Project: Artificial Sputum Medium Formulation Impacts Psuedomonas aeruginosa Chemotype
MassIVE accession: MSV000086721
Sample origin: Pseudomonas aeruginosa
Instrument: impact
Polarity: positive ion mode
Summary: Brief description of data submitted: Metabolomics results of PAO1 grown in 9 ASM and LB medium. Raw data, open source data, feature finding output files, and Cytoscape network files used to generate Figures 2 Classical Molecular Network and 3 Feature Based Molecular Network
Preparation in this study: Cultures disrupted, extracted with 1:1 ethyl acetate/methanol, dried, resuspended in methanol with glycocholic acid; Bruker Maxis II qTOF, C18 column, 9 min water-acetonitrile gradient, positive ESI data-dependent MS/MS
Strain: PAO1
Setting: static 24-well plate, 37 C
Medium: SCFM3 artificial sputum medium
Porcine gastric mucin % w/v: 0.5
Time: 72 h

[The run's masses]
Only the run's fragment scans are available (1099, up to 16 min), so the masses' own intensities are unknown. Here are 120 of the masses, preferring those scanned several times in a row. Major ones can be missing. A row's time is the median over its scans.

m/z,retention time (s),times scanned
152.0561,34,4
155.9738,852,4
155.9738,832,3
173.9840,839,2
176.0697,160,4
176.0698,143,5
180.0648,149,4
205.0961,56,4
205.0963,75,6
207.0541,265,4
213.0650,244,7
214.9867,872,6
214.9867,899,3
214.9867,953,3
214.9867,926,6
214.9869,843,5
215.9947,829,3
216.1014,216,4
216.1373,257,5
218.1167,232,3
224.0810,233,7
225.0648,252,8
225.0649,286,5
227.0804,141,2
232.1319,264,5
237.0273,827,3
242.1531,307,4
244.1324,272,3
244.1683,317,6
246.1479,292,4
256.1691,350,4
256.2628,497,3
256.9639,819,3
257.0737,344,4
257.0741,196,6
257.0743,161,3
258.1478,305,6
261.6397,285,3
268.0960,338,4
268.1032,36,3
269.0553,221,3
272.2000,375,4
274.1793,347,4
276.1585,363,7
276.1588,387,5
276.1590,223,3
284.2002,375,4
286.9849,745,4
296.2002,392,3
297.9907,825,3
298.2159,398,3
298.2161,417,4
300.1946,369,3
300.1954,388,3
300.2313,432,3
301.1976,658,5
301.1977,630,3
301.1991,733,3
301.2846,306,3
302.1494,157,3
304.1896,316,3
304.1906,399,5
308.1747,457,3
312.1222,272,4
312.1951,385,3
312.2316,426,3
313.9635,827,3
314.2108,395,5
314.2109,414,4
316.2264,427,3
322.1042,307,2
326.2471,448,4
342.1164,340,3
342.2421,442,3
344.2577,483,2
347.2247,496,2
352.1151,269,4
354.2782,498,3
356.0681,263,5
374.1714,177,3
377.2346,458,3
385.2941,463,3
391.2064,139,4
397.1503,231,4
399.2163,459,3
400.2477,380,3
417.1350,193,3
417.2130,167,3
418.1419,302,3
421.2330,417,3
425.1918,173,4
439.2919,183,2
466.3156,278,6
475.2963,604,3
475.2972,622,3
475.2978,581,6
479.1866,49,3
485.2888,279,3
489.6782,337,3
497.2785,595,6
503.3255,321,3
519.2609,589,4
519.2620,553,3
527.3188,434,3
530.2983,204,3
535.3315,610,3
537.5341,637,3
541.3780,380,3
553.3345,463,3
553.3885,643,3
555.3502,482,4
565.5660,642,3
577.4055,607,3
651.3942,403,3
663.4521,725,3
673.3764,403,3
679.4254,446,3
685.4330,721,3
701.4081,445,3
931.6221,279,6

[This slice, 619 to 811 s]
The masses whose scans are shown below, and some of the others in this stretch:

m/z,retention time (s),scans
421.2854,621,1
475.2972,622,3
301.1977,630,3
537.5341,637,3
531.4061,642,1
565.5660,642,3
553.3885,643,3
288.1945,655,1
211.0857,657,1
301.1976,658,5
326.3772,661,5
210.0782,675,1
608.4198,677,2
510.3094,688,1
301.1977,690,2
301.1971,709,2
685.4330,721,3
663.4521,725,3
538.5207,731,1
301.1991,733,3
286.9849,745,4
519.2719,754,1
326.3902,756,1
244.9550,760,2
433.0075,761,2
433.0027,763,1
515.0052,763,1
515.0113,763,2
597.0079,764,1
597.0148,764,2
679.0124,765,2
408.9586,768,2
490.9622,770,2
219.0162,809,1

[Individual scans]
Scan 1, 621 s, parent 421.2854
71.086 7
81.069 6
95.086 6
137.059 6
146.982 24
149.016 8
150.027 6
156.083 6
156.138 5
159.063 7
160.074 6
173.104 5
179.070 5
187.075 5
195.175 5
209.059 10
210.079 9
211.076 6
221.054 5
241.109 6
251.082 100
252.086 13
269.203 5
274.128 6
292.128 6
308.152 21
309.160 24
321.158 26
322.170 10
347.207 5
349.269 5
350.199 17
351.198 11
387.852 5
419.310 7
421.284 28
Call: Ion formula probably C27H37N2O2+. Estimated probability 0.56.
Annotated peaks: 71.086 C5H11+ | 81.069 C6H9+ | 95.086 C7H11+ | 137.059 C8H9O2+ | 156.138 C9H18NO+ | 187.075 C12H11O2+ | 209.059 C14H9O2+ | 211.076 C14H11O2+ | 251.082 C15H11N2O2+ | 308.152 C19H20N2O2+• | 309.160 C19H21N2O2+ | 321.158 C20H21N2O2+ | 350.199 C22H26N2O2+• | 421.284 C27H37N2O2+ (precursor)

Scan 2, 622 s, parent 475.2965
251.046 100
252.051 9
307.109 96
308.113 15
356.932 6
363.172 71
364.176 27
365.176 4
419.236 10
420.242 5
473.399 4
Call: C28H44O4P+; most likely C28H43O4P as [M+H]+. No structure assigned. Estimated probability 0.89.
Annotated peaks: 251.046 C12H12O4P+ | 307.109 C16H20O4P+ | 363.172 C20H28O4P+

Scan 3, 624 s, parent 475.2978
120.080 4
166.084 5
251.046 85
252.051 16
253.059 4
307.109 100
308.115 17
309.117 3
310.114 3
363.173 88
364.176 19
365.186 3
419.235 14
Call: C28H44O4P+; most likely C28H43O4P as [M+H]+. No structure assigned. Estimated probability 0.89.
Annotated peaks: 251.046 C12H12O4P+ | 307.109 C16H20O4P+ | 363.173 C20H28O4P+ | 419.235 C24H36O4P+ (C4H8 lost)

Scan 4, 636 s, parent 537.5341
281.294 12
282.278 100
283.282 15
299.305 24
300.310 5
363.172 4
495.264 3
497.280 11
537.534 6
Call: Tentatively N-[2-(hexadecanoylamino)ethyl]hexadecanamide, CCCCCCCCCCCCCCCC(=O)NCCNC(=O)CCCCCCCCCCCCCCC or a related isomer (C34H68N2O2, [M+H]+). A better scan would help confirm this. Estimated probability 0.65.
Annotated peaks: 281.294 C18H37N2+ | 282.278 C18H36NO+ | 299.305 C18H39N2O+ | 537.534 C34H69N2O2+ (precursor)

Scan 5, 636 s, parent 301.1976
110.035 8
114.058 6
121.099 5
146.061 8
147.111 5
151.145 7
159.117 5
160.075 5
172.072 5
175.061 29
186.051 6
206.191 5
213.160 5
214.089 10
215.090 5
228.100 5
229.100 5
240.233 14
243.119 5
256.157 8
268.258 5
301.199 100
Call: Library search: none. Formula: undetermined. By mass alone: 159.117 C12H15+.

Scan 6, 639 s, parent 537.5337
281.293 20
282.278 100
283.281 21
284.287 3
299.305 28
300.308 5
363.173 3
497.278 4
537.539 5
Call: Tentatively N-[2-(hexadecanoylamino)ethyl]hexadecanamide, CCCCCCCCCCCCCCCC(=O)NCCNC(=O)CCCCCCCCCCCCCCC or a related isomer (C34H68N2O2, [M+H]+). Estimated probability 0.68.
Annotated peaks: 281.293 C18H37N2+ | 282.278 C18H36NO+ | 299.305 C18H39N2O+ | 537.539 C34H69N2O2+ (precursor)

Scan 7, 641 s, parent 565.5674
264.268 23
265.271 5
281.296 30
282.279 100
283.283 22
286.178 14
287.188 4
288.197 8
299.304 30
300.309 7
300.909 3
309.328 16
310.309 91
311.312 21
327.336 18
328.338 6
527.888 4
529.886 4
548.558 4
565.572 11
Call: Likely N-[2-(hexadecanoylamino)ethyl]octadecanamide, CCCCCCCCCCCCCCCCCC(=O)NCCNC(=O)CCCCCCCCCCCCCCC or a close isomer (C36H72N2O2, [M+H]+). Estimated probability 0.71.
Annotated peaks: 264.268 C18H34N+ | 282.279 C18H36NO+ | 299.304 C18H39N2O+ | 310.309 C20H40NO+ | 327.336 C20H43N2O+

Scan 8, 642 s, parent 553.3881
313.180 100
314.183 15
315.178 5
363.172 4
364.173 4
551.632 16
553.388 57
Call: Ion formula probably C30H58NaO5S+. Estimated probability 0.71.
Chance of each structure for C30H58O5S [M+Na]+: Didodecyl 3,3'-sulphinylbispropionate, CCCCCCCCCCCCOC(=O)CC[S+]([O-])CCC(=O)OCCCCCCCCCCCC, p=0.37 | none of these, p=0.63
Annotated peaks: 313.180 C15H30NaO3S+ | 553.388 C30H58NaO5S+ (precursor)

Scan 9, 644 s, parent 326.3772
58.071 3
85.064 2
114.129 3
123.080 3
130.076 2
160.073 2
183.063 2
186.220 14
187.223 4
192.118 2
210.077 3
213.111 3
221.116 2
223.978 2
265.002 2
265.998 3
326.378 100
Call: Tentatively Didecyl-dimethylammonium, CCCCCCCCCC[N+](C)(C)CCCCCCCCCC or a related isomer (C22H48N, [M]+).

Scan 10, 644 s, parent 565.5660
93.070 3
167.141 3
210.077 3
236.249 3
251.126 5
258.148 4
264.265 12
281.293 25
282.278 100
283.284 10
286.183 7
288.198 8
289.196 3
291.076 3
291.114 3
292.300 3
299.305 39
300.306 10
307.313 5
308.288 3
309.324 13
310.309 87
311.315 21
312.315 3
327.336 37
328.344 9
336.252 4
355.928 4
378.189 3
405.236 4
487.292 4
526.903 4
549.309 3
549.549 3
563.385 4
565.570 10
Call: Likely N-[2-(hexadecanoylamino)ethyl]octadecanamide, CCCCCCCCCCCCCCCCCC(=O)NCCNC(=O)CCCCCCCCCCCCCCC or a close isomer (C36H72N2O2, [M+H]+). Estimated probability 0.71.
Annotated peaks: 281.293 C18H37N2+ | 282.278 C18H36NO+ | 299.305 C18H39N2O+ | 309.324 C20H41N2+ | 310.309 C20H40NO+ | 327.336 C20H43N2O+ | 565.570 C36H73N2O2+ (precursor)

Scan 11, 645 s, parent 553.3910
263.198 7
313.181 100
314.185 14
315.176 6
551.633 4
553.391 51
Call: C30H58NaO5S+; most likely C30H58O5S as [M+Na]+. No structure assigned. Estimated probability 0.71.
Chance of each structure for C30H58O5S [M+Na]+: Didodecyl 3,3'-sulphinylbispropionate, CCCCCCCCCCCCOC(=O)CC[S+]([O-])CCC(=O)OCCCCCCCCCCCC, p=0.37 | none of these, p=0.63

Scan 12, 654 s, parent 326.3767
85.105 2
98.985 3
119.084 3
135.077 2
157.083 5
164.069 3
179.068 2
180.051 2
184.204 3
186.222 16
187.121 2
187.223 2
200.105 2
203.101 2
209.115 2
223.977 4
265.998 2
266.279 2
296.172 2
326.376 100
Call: Tentatively Didecyl-dimethylammonium, CCCCCCCCCC[N+](C)(C)CCCCCCCCCC or a related isomer (C22H48N, [M]+).

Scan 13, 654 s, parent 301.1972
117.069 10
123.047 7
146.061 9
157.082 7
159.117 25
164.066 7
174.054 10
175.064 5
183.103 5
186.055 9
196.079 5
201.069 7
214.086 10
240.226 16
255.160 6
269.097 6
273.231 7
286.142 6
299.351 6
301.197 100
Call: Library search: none. Formula: undetermined. By mass alone: 159.117 C12H15+, 117.069 C9H9+.

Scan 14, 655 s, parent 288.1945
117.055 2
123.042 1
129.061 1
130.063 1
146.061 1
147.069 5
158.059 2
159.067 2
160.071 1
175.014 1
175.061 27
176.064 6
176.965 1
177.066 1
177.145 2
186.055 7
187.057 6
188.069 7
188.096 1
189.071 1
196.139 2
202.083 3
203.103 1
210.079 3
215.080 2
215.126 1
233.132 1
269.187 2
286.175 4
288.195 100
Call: Ion formula probably C18H26NO2+. A better scan would help confirm this.

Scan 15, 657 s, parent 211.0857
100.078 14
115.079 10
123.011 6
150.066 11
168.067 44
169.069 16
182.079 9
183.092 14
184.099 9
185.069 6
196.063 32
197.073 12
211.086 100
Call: Ion formula probably C13H11N2O+. The call may need more than this one scan.

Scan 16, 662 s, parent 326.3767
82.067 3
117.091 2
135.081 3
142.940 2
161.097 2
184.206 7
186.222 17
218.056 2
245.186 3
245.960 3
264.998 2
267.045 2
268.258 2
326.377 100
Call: Tentatively Didecyl-dimethylammonium, CCCCCCCCCC[N+](C)(C)CCCCCCCCCC or a related isomer (C22H48N, [M]+).

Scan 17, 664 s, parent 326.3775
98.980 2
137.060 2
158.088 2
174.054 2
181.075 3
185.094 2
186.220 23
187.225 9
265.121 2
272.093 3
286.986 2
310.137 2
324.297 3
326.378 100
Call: Composition C22H48N+; not identified further. A better scan would help confirm this.

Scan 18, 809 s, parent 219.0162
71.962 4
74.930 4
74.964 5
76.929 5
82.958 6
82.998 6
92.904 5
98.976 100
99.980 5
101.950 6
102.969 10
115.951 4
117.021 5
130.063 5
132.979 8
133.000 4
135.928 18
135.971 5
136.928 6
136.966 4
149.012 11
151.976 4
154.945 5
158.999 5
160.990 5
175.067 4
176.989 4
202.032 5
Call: Reads as inorganic or metal-containing ion. A better scan would help confirm this. Estimated probability 0.76.

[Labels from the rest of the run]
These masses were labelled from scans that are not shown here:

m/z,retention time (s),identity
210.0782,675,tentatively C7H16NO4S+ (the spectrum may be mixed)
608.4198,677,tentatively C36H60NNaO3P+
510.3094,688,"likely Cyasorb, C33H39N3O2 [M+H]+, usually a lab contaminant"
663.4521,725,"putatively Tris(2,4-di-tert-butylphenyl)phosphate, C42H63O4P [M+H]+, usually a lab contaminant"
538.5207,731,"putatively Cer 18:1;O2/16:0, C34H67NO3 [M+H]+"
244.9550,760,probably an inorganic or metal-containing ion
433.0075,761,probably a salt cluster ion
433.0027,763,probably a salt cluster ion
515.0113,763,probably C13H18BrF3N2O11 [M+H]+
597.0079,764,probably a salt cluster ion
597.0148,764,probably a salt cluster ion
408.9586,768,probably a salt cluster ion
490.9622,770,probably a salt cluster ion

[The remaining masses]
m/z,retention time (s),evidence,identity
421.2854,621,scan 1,tentatively C27H37N2O2+
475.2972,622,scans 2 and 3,probably C28H43O4P [M+H]+
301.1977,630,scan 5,not assigned
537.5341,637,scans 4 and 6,"tentatively N-[2-(hexadecanoylamino)ethyl]hexadecanamide or an isomer, C34H68N2O2 [M+H]+, usually a lab contaminant"
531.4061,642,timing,probably [M+H]+ of the molecule that gives 553.3885 (C30H58O5S)
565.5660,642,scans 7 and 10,"likely N-[2-(hexadecanoylamino)ethyl]octadecanamide or an isomer, C36H72N2O2 [M+H]+, usually a lab contaminant"
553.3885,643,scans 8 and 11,probably C30H58O5S [M+Na]+
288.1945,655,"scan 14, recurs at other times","tentatively C18H26NO2+ (perhaps background, or a peak's tail)"
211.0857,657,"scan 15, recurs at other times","tentatively C13H11N2O+ (perhaps background, or a peak's tail)"
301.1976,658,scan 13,not assigned
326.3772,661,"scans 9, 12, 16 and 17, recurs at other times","tentatively Didecyl-dimethylammonium or an isomer, C22H48N [M]+, usually a lab contaminant (perhaps background, or a peak's tail)"
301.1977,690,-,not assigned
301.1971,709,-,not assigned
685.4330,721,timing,"probably [M+Na]+ of the molecule that gives 663.4521 (putatively Tris(2,4-di-tert-butylphenyl)phosphate), usually a lab contaminant"
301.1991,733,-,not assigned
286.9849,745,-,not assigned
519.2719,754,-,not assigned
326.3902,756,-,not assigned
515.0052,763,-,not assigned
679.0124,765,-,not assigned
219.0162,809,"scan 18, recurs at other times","probably an inorganic or metal-containing ion (perhaps background, or a peak's tail)"

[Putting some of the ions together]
- At 643 s, 2 masses probably come from one molecule, C30H58O5S: 553.3885 [M+Na]+ and 531.4061 [M+H]+.
- At 725 s, 2 masses probably come from one molecule, putatively Tris(2,4-di-tert-butylphenyl)phosphate (C42H63O4P), usually a lab contaminant: 663.4521 [M+H]+ and 685.4330 [M+Na]+.